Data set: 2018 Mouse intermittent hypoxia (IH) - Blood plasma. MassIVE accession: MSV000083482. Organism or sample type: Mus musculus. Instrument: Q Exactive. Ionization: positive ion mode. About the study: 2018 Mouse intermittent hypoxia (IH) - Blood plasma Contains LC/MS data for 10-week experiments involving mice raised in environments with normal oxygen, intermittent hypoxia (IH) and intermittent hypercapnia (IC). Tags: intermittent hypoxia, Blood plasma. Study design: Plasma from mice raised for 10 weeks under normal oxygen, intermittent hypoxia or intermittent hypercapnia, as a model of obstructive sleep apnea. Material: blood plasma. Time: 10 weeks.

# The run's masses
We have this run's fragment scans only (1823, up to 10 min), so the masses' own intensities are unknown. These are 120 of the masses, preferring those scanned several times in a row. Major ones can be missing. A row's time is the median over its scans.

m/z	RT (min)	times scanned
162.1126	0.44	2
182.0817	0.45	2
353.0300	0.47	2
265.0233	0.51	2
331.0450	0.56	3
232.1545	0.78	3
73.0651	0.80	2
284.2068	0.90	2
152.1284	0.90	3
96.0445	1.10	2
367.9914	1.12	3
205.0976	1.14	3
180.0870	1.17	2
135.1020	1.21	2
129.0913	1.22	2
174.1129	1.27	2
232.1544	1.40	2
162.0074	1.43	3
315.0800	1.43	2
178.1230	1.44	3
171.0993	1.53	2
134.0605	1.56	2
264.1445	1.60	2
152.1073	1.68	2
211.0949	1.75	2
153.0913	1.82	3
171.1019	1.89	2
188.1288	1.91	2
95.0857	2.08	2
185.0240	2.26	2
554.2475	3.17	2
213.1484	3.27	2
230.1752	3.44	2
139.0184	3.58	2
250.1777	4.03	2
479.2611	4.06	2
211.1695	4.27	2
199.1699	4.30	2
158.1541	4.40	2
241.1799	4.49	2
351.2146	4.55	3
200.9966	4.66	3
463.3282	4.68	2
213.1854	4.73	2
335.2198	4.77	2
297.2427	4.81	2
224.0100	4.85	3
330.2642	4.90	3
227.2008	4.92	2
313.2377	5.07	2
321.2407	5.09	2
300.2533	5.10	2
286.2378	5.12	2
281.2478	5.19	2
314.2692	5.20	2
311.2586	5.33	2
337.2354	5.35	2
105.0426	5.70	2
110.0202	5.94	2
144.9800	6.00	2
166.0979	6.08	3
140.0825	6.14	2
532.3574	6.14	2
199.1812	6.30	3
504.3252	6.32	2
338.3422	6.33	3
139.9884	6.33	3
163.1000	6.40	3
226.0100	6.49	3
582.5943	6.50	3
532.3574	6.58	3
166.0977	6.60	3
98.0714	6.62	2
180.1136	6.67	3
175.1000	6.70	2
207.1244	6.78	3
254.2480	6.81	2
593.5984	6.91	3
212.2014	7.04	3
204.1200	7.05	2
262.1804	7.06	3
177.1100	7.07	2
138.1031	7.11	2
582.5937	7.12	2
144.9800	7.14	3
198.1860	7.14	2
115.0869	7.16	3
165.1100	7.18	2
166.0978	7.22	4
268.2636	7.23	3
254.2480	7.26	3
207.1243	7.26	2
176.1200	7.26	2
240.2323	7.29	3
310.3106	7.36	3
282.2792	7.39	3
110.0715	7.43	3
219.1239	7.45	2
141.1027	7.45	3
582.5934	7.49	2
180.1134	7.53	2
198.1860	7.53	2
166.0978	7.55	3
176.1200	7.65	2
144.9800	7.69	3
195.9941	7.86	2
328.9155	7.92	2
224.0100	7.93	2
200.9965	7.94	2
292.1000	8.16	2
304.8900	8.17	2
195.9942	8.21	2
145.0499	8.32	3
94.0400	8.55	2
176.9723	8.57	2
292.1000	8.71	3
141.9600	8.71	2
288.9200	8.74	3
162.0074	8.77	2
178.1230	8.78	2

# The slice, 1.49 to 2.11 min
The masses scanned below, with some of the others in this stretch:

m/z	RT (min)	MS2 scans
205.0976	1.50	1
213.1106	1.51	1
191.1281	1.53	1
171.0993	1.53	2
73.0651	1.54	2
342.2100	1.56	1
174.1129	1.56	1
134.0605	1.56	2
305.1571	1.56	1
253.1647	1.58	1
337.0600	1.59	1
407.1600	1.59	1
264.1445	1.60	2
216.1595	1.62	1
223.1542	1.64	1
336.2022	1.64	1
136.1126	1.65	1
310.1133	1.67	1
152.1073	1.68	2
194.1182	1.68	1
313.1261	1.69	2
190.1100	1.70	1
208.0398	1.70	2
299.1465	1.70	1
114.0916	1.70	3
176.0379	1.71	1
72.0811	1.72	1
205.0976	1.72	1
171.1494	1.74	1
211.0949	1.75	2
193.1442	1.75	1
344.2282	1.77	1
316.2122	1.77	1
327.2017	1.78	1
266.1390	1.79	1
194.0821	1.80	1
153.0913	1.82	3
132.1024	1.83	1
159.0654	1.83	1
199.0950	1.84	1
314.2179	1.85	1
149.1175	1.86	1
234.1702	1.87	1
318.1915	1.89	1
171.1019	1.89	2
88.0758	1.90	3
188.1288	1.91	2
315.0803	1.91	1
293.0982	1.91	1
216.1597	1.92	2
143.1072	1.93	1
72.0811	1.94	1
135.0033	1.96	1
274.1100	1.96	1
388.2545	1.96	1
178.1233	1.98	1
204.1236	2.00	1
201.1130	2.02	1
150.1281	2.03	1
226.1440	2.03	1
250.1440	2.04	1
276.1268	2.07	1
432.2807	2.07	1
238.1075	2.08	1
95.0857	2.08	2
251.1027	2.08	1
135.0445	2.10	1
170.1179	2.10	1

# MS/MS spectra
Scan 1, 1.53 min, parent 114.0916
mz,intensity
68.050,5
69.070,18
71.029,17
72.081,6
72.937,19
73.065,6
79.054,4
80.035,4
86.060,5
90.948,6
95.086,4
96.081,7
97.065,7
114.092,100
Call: Ion formula C6H12NO+; adduct and structure open. (p = 1.00).
Peak assignments: 68.050 = C4H6N+ loss of C2H6O | 69.070 = C5H9+ loss of CH3NO | 72.081 = C4H10N+ loss of C2H2O | 73.065 = C4H9O+ loss of C2H3N | 79.054 = C6H7+ loss of H2O + NH3 | 86.060 = C4H8NO+ loss of C2H4 | 96.081 = C6H10N+ loss of H2O | 97.065 = C6H9O+ loss of NH3 | 114.092 = C6H12NO+ precursor
Structure candidates, most likely first: Caprolactam, OC1=NCCCCC1 as [M+H]+, p=0.24 | Aminocaproic acid, NCCCCCC(=O)O as [M+H-H2O]+, p=0.10 | other, p=0.66

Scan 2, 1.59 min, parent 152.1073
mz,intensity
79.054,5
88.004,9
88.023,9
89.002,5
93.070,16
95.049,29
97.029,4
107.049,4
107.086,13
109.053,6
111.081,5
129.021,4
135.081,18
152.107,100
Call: Ion formula C9H14NO+; adduct and structure open. (p = 0.97).
Peak assignments: 79.054 = C6H7+ loss of C3H7NO | 93.070 = C7H9+ loss of C2H5NO | 95.049 = C6H7O+ loss of C3H7N | 107.049 = C7H7O+ loss of C2H7N | 107.086 = C8H11+ loss of CH3NO | 109.053 = C6H7NO+• | 111.081 = C7H11O+ loss of C2H3N | 135.081 = C9H11O+ loss of NH3 | 152.107 = C9H14NO+ precursor

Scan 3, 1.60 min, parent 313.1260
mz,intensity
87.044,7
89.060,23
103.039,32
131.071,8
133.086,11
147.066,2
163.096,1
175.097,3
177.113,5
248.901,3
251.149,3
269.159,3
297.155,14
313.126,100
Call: Likely magnesium adduct ion: MgC15H22O4Na+. (p = 0.57)

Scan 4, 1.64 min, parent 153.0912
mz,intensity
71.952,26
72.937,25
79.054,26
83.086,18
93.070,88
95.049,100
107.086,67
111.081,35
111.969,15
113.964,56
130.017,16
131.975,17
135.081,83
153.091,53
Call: Ion formula C9H13O2+; adduct and structure open. (p = 1.00).
Peak assignments: 79.054 = C6H7+ loss of C3H6O2 | 83.086 = C6H11+ loss of C3H2O2 | 93.070 = C7H9+ loss of C2H4O2 | 95.049 = C6H7O+ loss of C3H6O | 107.086 = C8H11+ loss of CH2O2 | 111.081 = C7H11O+ loss of C2H2O | 135.081 = C9H11O+ loss of H2O | 153.091 = C9H13O2+ precursor

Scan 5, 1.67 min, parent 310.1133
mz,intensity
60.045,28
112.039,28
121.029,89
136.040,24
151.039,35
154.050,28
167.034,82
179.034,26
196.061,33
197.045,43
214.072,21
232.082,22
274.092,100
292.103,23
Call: [M+H]+ of N-acetylneuraminate (C11H19NO9); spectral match. CC(O)=NC1C(O)CC(O)(C(=O)O)OC1C(O)C(O)CO The isomer Aceneuramic acid (CC(=O)NC(C(O)CC(=O)C(=O)O)C(O)C(O)C(O)CO) fits about as well.
Peak assignments: 60.045 = C2H6NO+ | 112.039 = C5H6NO2+ loss of C6H14O7 | 121.029 = C7H5O2+ | 136.040 = C7H6NO2+ | 151.039 = C8H7O3+ | 154.050 = C7H8NO3+ | 167.034 = C8H7O4+ | 179.034 = C9H7O4+ | 196.061 = C9H10NO4+ | 197.045 = C9H9O5+ | 214.072 = C9H12NO5+ | 232.082 = C9H14NO6+ loss of C2H6O3 | 274.092 = C11H16NO7+ loss of 2 H2O | 292.103 = C11H18NO8+ loss of H2O

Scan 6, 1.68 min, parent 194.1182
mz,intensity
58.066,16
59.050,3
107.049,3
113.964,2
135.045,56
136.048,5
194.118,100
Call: Ion C11H16NO2+, likely [M]+ of C11H16NO2; structure open. (p = 0.86).
Peak assignments: 58.066 = C3H8N+ loss of C8H8O2 | 59.050 = C3H7O+ loss of C8H9NO | 107.049 = C7H7O+ loss of C4H9NO | 135.045 = C8H7O2+ loss of C3H9N | 194.118 = C11H16NO2+ precursor
Structure candidates for C11H16NO2 [M]+, most likely first: (4-carboxyphenyl)methyl-trimethylazanium, C[N+](C)(C)Cc1ccc(C(=O)O)cc1, p=0.55 | (3-carboxyphenyl)methyl-trimethylazanium, C[N+](C)(C)Cc1cccc(C(=O)O)c1, p=0.06 | other, p=0.39

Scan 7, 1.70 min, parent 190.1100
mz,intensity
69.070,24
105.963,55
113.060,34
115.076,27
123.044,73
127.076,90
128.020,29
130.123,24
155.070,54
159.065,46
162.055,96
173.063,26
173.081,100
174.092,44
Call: Low-mass fragments fit 69.070 C5H9+. No confident formula. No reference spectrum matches.

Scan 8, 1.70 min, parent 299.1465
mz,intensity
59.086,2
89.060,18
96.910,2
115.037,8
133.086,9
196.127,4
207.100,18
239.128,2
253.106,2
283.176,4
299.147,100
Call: Ion C13H24NaO6+, likely [M+Na]+ of C13H24O6; structure open. (p = 0.93).
Peak assignments: 59.086 = C4H11+ | 89.060 = C4H9O2+ | 115.037 = C3H8NaO3+ loss of C10H16O3 | 133.086 = C6H13O3+ loss of C7H11NaO3 | 207.100 = C10H16NaO3+ loss of C3H8O3 | 239.128 = C13H19O4+ | 253.106 = C11H18NaO5+ loss of C2H6O | 299.147 = C13H24NaO6+ precursor

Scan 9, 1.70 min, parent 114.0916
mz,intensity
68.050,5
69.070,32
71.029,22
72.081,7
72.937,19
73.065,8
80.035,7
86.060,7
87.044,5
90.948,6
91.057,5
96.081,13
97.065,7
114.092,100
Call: Ion formula C6H12NO+; adduct and structure open. (p = 1.00).
Peak assignments: 68.050 = C4H6N+ loss of C2H6O | 69.070 = C5H9+ loss of CH3NO | 72.081 = C4H10N+ loss of C2H2O | 73.065 = C4H9O+ loss of C2H3N | 86.060 = C4H8NO+ loss of C2H4 | 96.081 = C6H10N+ loss of H2O | 97.065 = C6H9O+ loss of NH3 | 114.092 = C6H12NO+ precursor
Structure candidates, most likely first: Caprolactam, OC1=NCCCCC1 as [M+H]+, p=0.24 | Aminocaproic acid, NCCCCCC(=O)O as [M+H-H2O]+, p=0.10 | other, p=0.66

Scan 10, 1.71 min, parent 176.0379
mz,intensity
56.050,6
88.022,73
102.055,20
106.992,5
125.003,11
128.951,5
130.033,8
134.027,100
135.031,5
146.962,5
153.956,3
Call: [M+H]+ of C6H9NO3S, probably CC(=O)N1CSCC1C(=O)O. (p = 0.73). Class: Carboxylic acids and derivatives.
Peak assignments: 56.050 = C3H6N+ loss of C3H4O3S | 88.022 = C3H6NS+ loss of C3H4O3 | 102.055 = C4H8NO2+ loss of C2H2OS | 130.033 = C5H8NOS+ loss of CH2O2 | 134.027 = C4H8NO2S+ loss of C2H2O
Structure candidates for C6H9NO3S [M+H]+, most likely first: CC(=O)N1CSCC1C(=O)O, p=0.73 | other, p=0.27

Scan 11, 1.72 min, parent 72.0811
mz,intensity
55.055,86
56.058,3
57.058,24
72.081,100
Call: Ion formula probably C4H10N+. (p = 0.87).
Peak assignments: 55.055 = C4H7+ loss of NH3 | 72.081 = C4H10N+ precursor

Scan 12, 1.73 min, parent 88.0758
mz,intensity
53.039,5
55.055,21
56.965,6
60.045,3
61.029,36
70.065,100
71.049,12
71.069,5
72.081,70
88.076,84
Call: Ion C4H10NO+, likely [M+H]+ of C4H9NO; structure open.

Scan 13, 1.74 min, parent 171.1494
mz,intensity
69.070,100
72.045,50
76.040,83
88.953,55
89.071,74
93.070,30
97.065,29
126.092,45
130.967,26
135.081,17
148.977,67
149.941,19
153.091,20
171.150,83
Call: Ion C9H19N2O+, likely [M+H]+ of C9H18N2O; structure open.

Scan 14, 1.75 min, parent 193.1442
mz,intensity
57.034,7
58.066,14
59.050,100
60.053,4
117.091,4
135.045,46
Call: Ion C9H21O4+, likely [M+H]+ of C9H20O4; structure open. (p = 0.76).
Peak assignments: 57.034 = C3H5O+ | 59.050 = C3H7O+ loss of C6H14O3
Structure candidates for C9H20O4 [M+H]+, most likely first: 2-[2-(2-hydroxypropoxy)propoxy]propan-1-ol, CC(O)COC(C)COC(C)CO, p=0.11 | 2-[2-(3-hydroxypropoxy)propoxy]propan-1-ol, CC(CO)OCC(C)OCCCO, p=0.04 | other, p=0.85

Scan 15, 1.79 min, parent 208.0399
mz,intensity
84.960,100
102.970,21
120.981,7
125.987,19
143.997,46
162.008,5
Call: Likely calcium adduct ion: CaC7H10N3O2+. (p = 0.80)

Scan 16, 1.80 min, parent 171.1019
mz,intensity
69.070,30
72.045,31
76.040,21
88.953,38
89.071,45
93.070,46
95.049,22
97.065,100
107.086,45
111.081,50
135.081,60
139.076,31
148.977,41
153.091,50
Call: Ion C9H15O3+, likely [M+H]+ of C9H14O3; structure open. (p = 0.93).
Peak assignments: 69.070 = C5H9+ loss of C4H6O3 | 93.070 = C7H9+ loss of C2H6O3 | 95.049 = C6H7O+ loss of C3H8O2 | 97.065 = C6H9O+ loss of C3H6O2 | 107.086 = C8H11+ loss of CH2O2 + H2O | 111.081 = C7H11O+ loss of C2H4O2 | 135.081 = C9H11O+ loss of 2 H2O | 139.076 = C8H11O2+ loss of CH4O | 153.091 = C9H13O2+ loss of H2O

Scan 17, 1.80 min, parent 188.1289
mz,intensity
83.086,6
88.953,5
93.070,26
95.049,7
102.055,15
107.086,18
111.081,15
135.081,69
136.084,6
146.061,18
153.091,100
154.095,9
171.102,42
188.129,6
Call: Appears at about the same time as scan 16, and together they fit one molecule, C9H14O3, as [M+H]+ there and [M+NH4]+ here. So this ion is probably C9H18NO3+.
Peak assignments: 83.086 = C6H11+ loss of C3H7NO3 | 93.070 = C7H9+ | 95.049 = C6H7O+ | 107.086 = C8H11+ | 111.081 = C7H11O+ loss of C2H7NO2 | 135.081 = C9H11O+ loss of 2 H2O + NH3 | 153.091 = C9H13O2+ loss of H2O + NH3 | 171.102 = C9H15O3+ loss of NH3 | 188.129 = C9H18NO3+ precursor
Structure candidates for C9H14O3 [M+NH4]+, most likely first: 5-(4-oxopentyl)oxolan-2-one, CC(=O)CCCC1CCC(=O)O1, p=0.22 | 6-(3-oxobutyl)oxan-2-one, CC(=O)CCC1CCCC(=O)O1, p=0.04 | other, p=0.74

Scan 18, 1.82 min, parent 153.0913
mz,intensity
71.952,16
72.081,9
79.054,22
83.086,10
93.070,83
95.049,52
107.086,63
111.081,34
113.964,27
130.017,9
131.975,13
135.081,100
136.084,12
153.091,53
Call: Comes out with scan 16, and the two masses fit one molecule, C9H14O3, as [M+H]+ there and [M+H-H2O]+ here. The ion is then C9H13O2+.
Peak assignments: 79.054 = C6H7+ loss of C3H6O2 | 83.086 = C6H11+ loss of C3H2O2 | 93.070 = C7H9+ loss of C2H4O2 | 95.049 = C6H7O+ loss of C3H6O | 107.086 = C8H11+ loss of CH2O2 | 111.081 = C7H11O+ loss of C2H2O | 135.081 = C9H11O+ loss of H2O | 153.091 = C9H13O2+ precursor

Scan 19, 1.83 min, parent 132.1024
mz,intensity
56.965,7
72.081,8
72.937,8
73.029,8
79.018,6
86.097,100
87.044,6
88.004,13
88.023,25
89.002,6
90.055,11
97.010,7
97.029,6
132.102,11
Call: [M+H]+ of C6H13NO2; a weak lead is Leucine, CC(C)CC(N)C(=O)O or something close to it. (p = 0.64).
Peak assignments: 72.081 = C4H10N+ loss of C2H4O2 | 73.029 = C3H5O2+ loss of C3H9N | 86.097 = C5H12N+ loss of CH2O2 | 87.044 = C4H7O2+ loss of C2H7N | 90.055 = C3H8NO2+ loss of C3H6 | 132.102 = C6H14NO2+ precursor

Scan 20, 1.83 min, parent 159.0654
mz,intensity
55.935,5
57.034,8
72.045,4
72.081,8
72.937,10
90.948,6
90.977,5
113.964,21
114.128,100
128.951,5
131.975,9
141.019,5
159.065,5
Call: Ion formula C7H11O4+; adduct and structure open. Possibly formed in the source. Some main peaks are unassigned, so the spectrum may be mixed.

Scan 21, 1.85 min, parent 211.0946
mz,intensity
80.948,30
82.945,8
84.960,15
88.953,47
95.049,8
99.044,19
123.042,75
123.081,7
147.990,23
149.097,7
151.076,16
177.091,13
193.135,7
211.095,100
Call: Ion formula probably C9H16NaO4+. Another ion of the same compound would help confirm this.

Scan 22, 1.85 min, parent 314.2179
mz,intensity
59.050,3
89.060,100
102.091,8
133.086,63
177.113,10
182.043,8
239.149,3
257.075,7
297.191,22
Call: Ion C13H32NO7+, likely [M+NH4]+ of C13H28O7; structure open. (p = 0.97).
Peak assignments: 89.060 = C4H9O2+ | 133.086 = C6H13O3+ | 297.191 = C13H29O7+ loss of NH3

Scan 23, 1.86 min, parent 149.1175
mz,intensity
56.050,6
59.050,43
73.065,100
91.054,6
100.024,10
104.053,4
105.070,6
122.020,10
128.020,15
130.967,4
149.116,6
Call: Ion C7H17O3+, likely [M+H]+ of C7H16O3; structure open. (p = 0.94).
Peak assignments: 59.050 = C3H7O+ loss of C4H10O2 | 73.065 = C4H9O+ loss of C3H8O2 | 149.116 = C7H17O3+ precursor

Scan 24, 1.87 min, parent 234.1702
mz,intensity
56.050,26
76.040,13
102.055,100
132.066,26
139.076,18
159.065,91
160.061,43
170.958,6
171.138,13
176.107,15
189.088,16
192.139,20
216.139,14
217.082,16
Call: Ion formula C11H24NO4+; adduct and structure open.

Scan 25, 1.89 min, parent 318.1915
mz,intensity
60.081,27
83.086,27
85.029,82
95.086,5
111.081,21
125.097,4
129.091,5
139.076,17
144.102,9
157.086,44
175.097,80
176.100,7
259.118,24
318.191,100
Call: Tentatively the lipid CAR 8:1;O2 (C15H27NO6, [M+H]+). (p = 0.52).
Peak assignments: 60.081 = C3H10N+ | 83.086 = C6H11+ | 85.029 = C4H5O2+ | 95.086 = C7H11+ | 111.081 = C7H11O+ | 125.097 = C8H13O+ loss of C7H15NO5 | 129.091 = C7H13O2+ loss of C8H15NO4 | 139.076 = C8H11O2+ loss of C7H17NO4 | 144.102 = C7H14NO2+ loss of C8H14O4 | 157.086 = C8H13O3+ loss of C7H15NO3 | 175.097 = C8H15O4+ loss of C7H13NO2 | 259.118 = C12H19O6+ loss of C3H9N | 318.191 = C15H28NO6+ precursor

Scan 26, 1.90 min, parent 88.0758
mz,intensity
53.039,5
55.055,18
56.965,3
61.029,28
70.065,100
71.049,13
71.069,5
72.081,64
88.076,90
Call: Ion formula C4H10NO+; adduct and structure open. Possibly formed in the source. (p = 1.00).
Peak assignments: 53.039 = C4H5+ loss of H2O + NH3 | 70.065 = C4H8N+ loss of H2O | 71.049 = C4H7O+ loss of NH3 | 88.076 = C4H10NO+ precursor

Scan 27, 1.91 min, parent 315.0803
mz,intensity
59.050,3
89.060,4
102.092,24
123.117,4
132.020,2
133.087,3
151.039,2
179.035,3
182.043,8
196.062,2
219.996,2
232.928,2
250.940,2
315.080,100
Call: [M+Na]+ of C10H16N2O8, probably EDTA, O=C(O)CN(CCN(CC(=O)O)CC(=O)O)CC(=O)O. A better scan would help confirm this. (p = 0.76).
Peak assignments: 59.050 = C3H7O+ | 89.060 = C4H9O2+ | 102.092 = C5H12NO+ | 133.087 = C6H13O3+ loss of C4H3N2NaO5 | 151.039 = C8H7O3+ | 179.035 = C9H7O4+ | 182.043 = C6H9NNaO4+ loss of C4H7NO4 | 196.062 = C9H10NO4+ | 315.080 = C10H16N2NaO8+ precursor
Structure candidates for C10H16N2O8 [M+Na]+, most likely first: EDTA, O=C(O)CN(CCN(CC(=O)O)CC(=O)O)CC(=O)O, p=0.76 | other, p=0.24

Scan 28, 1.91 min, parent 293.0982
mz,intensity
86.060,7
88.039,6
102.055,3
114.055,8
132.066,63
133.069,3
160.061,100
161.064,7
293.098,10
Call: Comes out with scan 27, and together they fit one molecule, C10H16N2O8, as [M+Na]+ there and [M+H]+ here. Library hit: EDTA; C10H16N2O8; [M+H]+; O=C(O)CN(CCN(CC(=O)O)CC(=O)O)CC(=O)O.
Peak assignments: 86.060 = C4H8NO+ | 88.039 = C3H6NO2+ | 102.055 = C4H8NO2+ loss of C6H9NO6 | 114.055 = C5H8NO2+ loss of C5H9NO6 | 132.066 = C5H10NO3+ loss of C5H7NO5 | 160.061 = C6H10NO4+ (piece *CCN(CC(=O)O)CC(=O)O) | 293.098 = C10H17N2O8+ precursor

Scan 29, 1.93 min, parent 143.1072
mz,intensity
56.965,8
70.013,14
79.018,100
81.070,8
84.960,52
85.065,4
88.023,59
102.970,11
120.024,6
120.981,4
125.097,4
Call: Low-mass fragments fit 81.070 C6H9+. No confident formula. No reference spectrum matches.

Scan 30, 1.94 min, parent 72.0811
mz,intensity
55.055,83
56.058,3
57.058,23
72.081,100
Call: Ion formula probably C4H10N+. (p = 0.87).
Peak assignments: 55.055 = C4H7+ loss of NH3 | 72.081 = C4H10N+ precursor

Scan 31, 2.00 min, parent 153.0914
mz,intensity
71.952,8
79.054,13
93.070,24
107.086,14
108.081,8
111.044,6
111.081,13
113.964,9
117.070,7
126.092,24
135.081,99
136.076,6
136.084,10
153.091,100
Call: Comes out with scan 16, and together they fit one molecule, C9H14O3, as [M+H]+ there and [M+H-H2O]+ here. So this ion is probably C9H13O2+.
Peak assignments: 79.054 = C6H7+ loss of C3H6O2 | 93.070 = C7H9+ loss of C2H4O2 | 107.086 = C8H11+ loss of CH2O2 | 111.044 = C6H7O2+ loss of C3H6 | 111.081 = C7H11O+ loss of C2H2O | 117.070 = C9H9+ loss of 2 H2O | 135.081 = C9H11O+ loss of H2O | 153.091 = C9H13O2+ precursor

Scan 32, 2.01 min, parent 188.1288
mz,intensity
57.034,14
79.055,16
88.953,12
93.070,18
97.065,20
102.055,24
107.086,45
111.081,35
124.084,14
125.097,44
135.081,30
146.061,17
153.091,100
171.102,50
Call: This mass peaks at the same time as that of scan 16, and together they fit one molecule, C9H14O3, as [M+H]+ there and [M+NH4]+ here. So this ion is probably C9H18NO3+.
Peak assignments: 57.034 = C3H5O+ loss of C6H13NO2 | 79.055 = C6H7+ | 93.070 = C7H9+ | 97.065 = C6H9O+ loss of C3H9NO2 | 107.086 = C8H11+ | 111.081 = C7H11O+ loss of C2H7NO2 | 125.097 = C8H13O+ loss of CH5NO2 | 135.081 = C9H11O+ loss of 2 H2O + NH3 | 153.091 = C9H13O2+ loss of H2O + NH3 | 171.102 = C9H15O3+ loss of NH3

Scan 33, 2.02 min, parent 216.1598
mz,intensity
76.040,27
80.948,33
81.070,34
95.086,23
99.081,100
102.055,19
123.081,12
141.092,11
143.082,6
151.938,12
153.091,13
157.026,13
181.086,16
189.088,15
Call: Ion formula C11H22NO3+; adduct and structure open. (p = 0.99).
Peak assignments: 76.040 = C2H6NO2+ loss of C9H16O | 81.070 = C6H9+ loss of C5H13NO3 | 95.086 = C7H11+ loss of C4H11NO3 | 99.081 = C6H11O+ loss of C5H11NO2 | 102.055 = C4H8NO2+ loss of C7H14O | 123.081 = C8H11O+ | 141.092 = C8H13O2+ loss of C3H9NO | 153.091 = C9H13O2+

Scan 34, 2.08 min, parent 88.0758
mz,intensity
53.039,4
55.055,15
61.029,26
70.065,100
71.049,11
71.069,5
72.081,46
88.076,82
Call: Ion C4H10NO+, likely [M+H]+ of C4H9NO; structure open. (p = 0.94).
Peak assignments: 53.039 = C4H5+ loss of H2O + NH3 | 70.065 = C4H8N+ loss of H2O | 71.049 = C4H7O+ loss of NH3 | 88.076 = C4H10NO+ precursor
Structure candidates for C4H9NO [M+H]+, most likely first: Isobutyramide, CC(C)C(N)=O, p=0.39 | 3-aminobutan-2-one, CC(=O)C(C)N, p=0.05 | other, p=0.56

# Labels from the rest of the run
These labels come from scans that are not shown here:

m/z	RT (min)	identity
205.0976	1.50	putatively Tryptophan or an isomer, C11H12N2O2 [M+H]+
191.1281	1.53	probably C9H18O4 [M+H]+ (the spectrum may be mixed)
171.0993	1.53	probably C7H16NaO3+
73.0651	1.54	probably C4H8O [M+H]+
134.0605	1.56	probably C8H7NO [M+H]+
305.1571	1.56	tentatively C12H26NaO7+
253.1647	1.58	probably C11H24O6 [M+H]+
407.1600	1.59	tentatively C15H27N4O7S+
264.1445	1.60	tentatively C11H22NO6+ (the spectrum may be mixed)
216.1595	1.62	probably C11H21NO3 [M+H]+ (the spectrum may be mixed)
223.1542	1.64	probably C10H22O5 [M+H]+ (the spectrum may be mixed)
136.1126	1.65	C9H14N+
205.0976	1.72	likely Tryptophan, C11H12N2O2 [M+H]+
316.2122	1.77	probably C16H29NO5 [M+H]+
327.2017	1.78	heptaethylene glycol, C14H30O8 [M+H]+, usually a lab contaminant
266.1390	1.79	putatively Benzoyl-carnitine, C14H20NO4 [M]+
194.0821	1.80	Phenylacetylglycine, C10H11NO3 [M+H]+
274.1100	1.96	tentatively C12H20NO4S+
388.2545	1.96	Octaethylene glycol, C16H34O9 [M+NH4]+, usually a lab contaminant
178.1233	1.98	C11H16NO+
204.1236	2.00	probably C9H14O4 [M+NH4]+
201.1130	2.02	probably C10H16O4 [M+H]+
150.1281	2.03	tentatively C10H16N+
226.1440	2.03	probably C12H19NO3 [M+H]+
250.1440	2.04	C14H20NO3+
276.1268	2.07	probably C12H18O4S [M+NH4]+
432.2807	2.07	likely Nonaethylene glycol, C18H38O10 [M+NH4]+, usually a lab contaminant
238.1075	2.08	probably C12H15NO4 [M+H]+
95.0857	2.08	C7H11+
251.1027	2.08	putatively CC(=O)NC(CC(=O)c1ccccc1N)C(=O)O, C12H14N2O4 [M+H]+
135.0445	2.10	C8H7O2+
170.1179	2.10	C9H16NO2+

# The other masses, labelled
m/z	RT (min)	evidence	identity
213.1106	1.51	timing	probably [M+Na]+ of the molecule that gives 191.1281 (C9H18O4)
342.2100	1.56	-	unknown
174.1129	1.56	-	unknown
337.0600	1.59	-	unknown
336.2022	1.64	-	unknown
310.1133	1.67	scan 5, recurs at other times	putatively N-acetylneuraminate or an isomer, C11H19NO9 [M+H]+ (perhaps background, or a peak's tail)
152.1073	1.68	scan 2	C9H14NO+
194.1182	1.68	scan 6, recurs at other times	probably C11H16NO2 [M]+ (perhaps background, or a peak's tail)
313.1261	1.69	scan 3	probably a magnesium adduct ion
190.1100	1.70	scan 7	unknown
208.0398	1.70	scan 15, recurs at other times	probably a calcium adduct ion (perhaps background, or a peak's tail)
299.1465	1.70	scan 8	probably C13H24O6 [M+Na]+
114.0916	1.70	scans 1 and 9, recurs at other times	C6H12NO+ (perhaps background, or a peak's tail)
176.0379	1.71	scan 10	likely CC(=O)N1CSCC1C(=O)O, C6H9NO3S [M+H]+
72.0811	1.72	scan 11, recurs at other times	tentatively C4H10N+ (perhaps background, or a peak's tail)
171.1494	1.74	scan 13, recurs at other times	probably C9H18N2O [M+H]+ (perhaps background, or a peak's tail)
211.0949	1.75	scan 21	tentatively C9H16NaO4+
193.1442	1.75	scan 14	probably C9H20O4 [M+H]+
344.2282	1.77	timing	probably [M+NH4]+ of the molecule that gives 327.2017 (heptaethylene glycol), usually a lab contaminant
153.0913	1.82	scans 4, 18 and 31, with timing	probably [M+H-H2O]+ of the molecule that gives 171.1019 (C9H14O3)
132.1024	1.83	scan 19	tentatively Leucine or an isomer, C6H13NO2 [M+H]+
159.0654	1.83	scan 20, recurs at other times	probably C7H11O4+ (the spectrum may be mixed) (perhaps background, or a peak's tail)
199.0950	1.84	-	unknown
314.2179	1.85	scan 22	probably C13H28O7 [M+NH4]+
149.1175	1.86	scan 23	probably C7H16O3 [M+H]+
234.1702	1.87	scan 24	probably C11H24NO4+
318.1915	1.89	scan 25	tentatively CAR 8:1;O2, C15H27NO6 [M+H]+
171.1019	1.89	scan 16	probably C9H14O3 [M+H]+
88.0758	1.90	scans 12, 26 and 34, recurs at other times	probably C4H9NO [M+H]+ (perhaps background, or a peak's tail)
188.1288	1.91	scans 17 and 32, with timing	probably [M+NH4]+ of the molecule that gives 171.1019 (C9H14O3)
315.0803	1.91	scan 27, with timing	probably [M+Na]+ of the molecule that gives 293.0982 (putatively EDTA), usually a lab contaminant
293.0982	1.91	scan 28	putatively EDTA, C10H16N2O8 [M+H]+, usually a lab contaminant
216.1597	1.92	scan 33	C11H22NO3+
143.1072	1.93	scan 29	unknown
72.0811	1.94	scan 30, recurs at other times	tentatively C4H10N+ (perhaps background, or a peak's tail)
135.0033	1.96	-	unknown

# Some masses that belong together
- At 1.53 min, 2 masses probably come from one molecule, C9H18O4: 191.1281 [M+H]+ and 213.1106 [M+Na]+.
- At 1.78 min, 2 masses probably come from one molecule, heptaethylene glycol (C14H30O8), usually a lab contaminant: 327.2017 [M+H]+ and 344.2282 [M+NH4]+.
- At 1.89 min, 3 masses probably come from one molecule, C9H14O3: 171.1019 [M+H]+, 188.1288 [M+NH4]+ and 153.0913 [M+H-H2O]+.
- At 1.91 min, 2 masses probably come from one molecule, putatively EDTA (C10H16N2O8), usually a lab contaminant: 293.0982 [M+H]+ and 315.0803 [M+Na]+.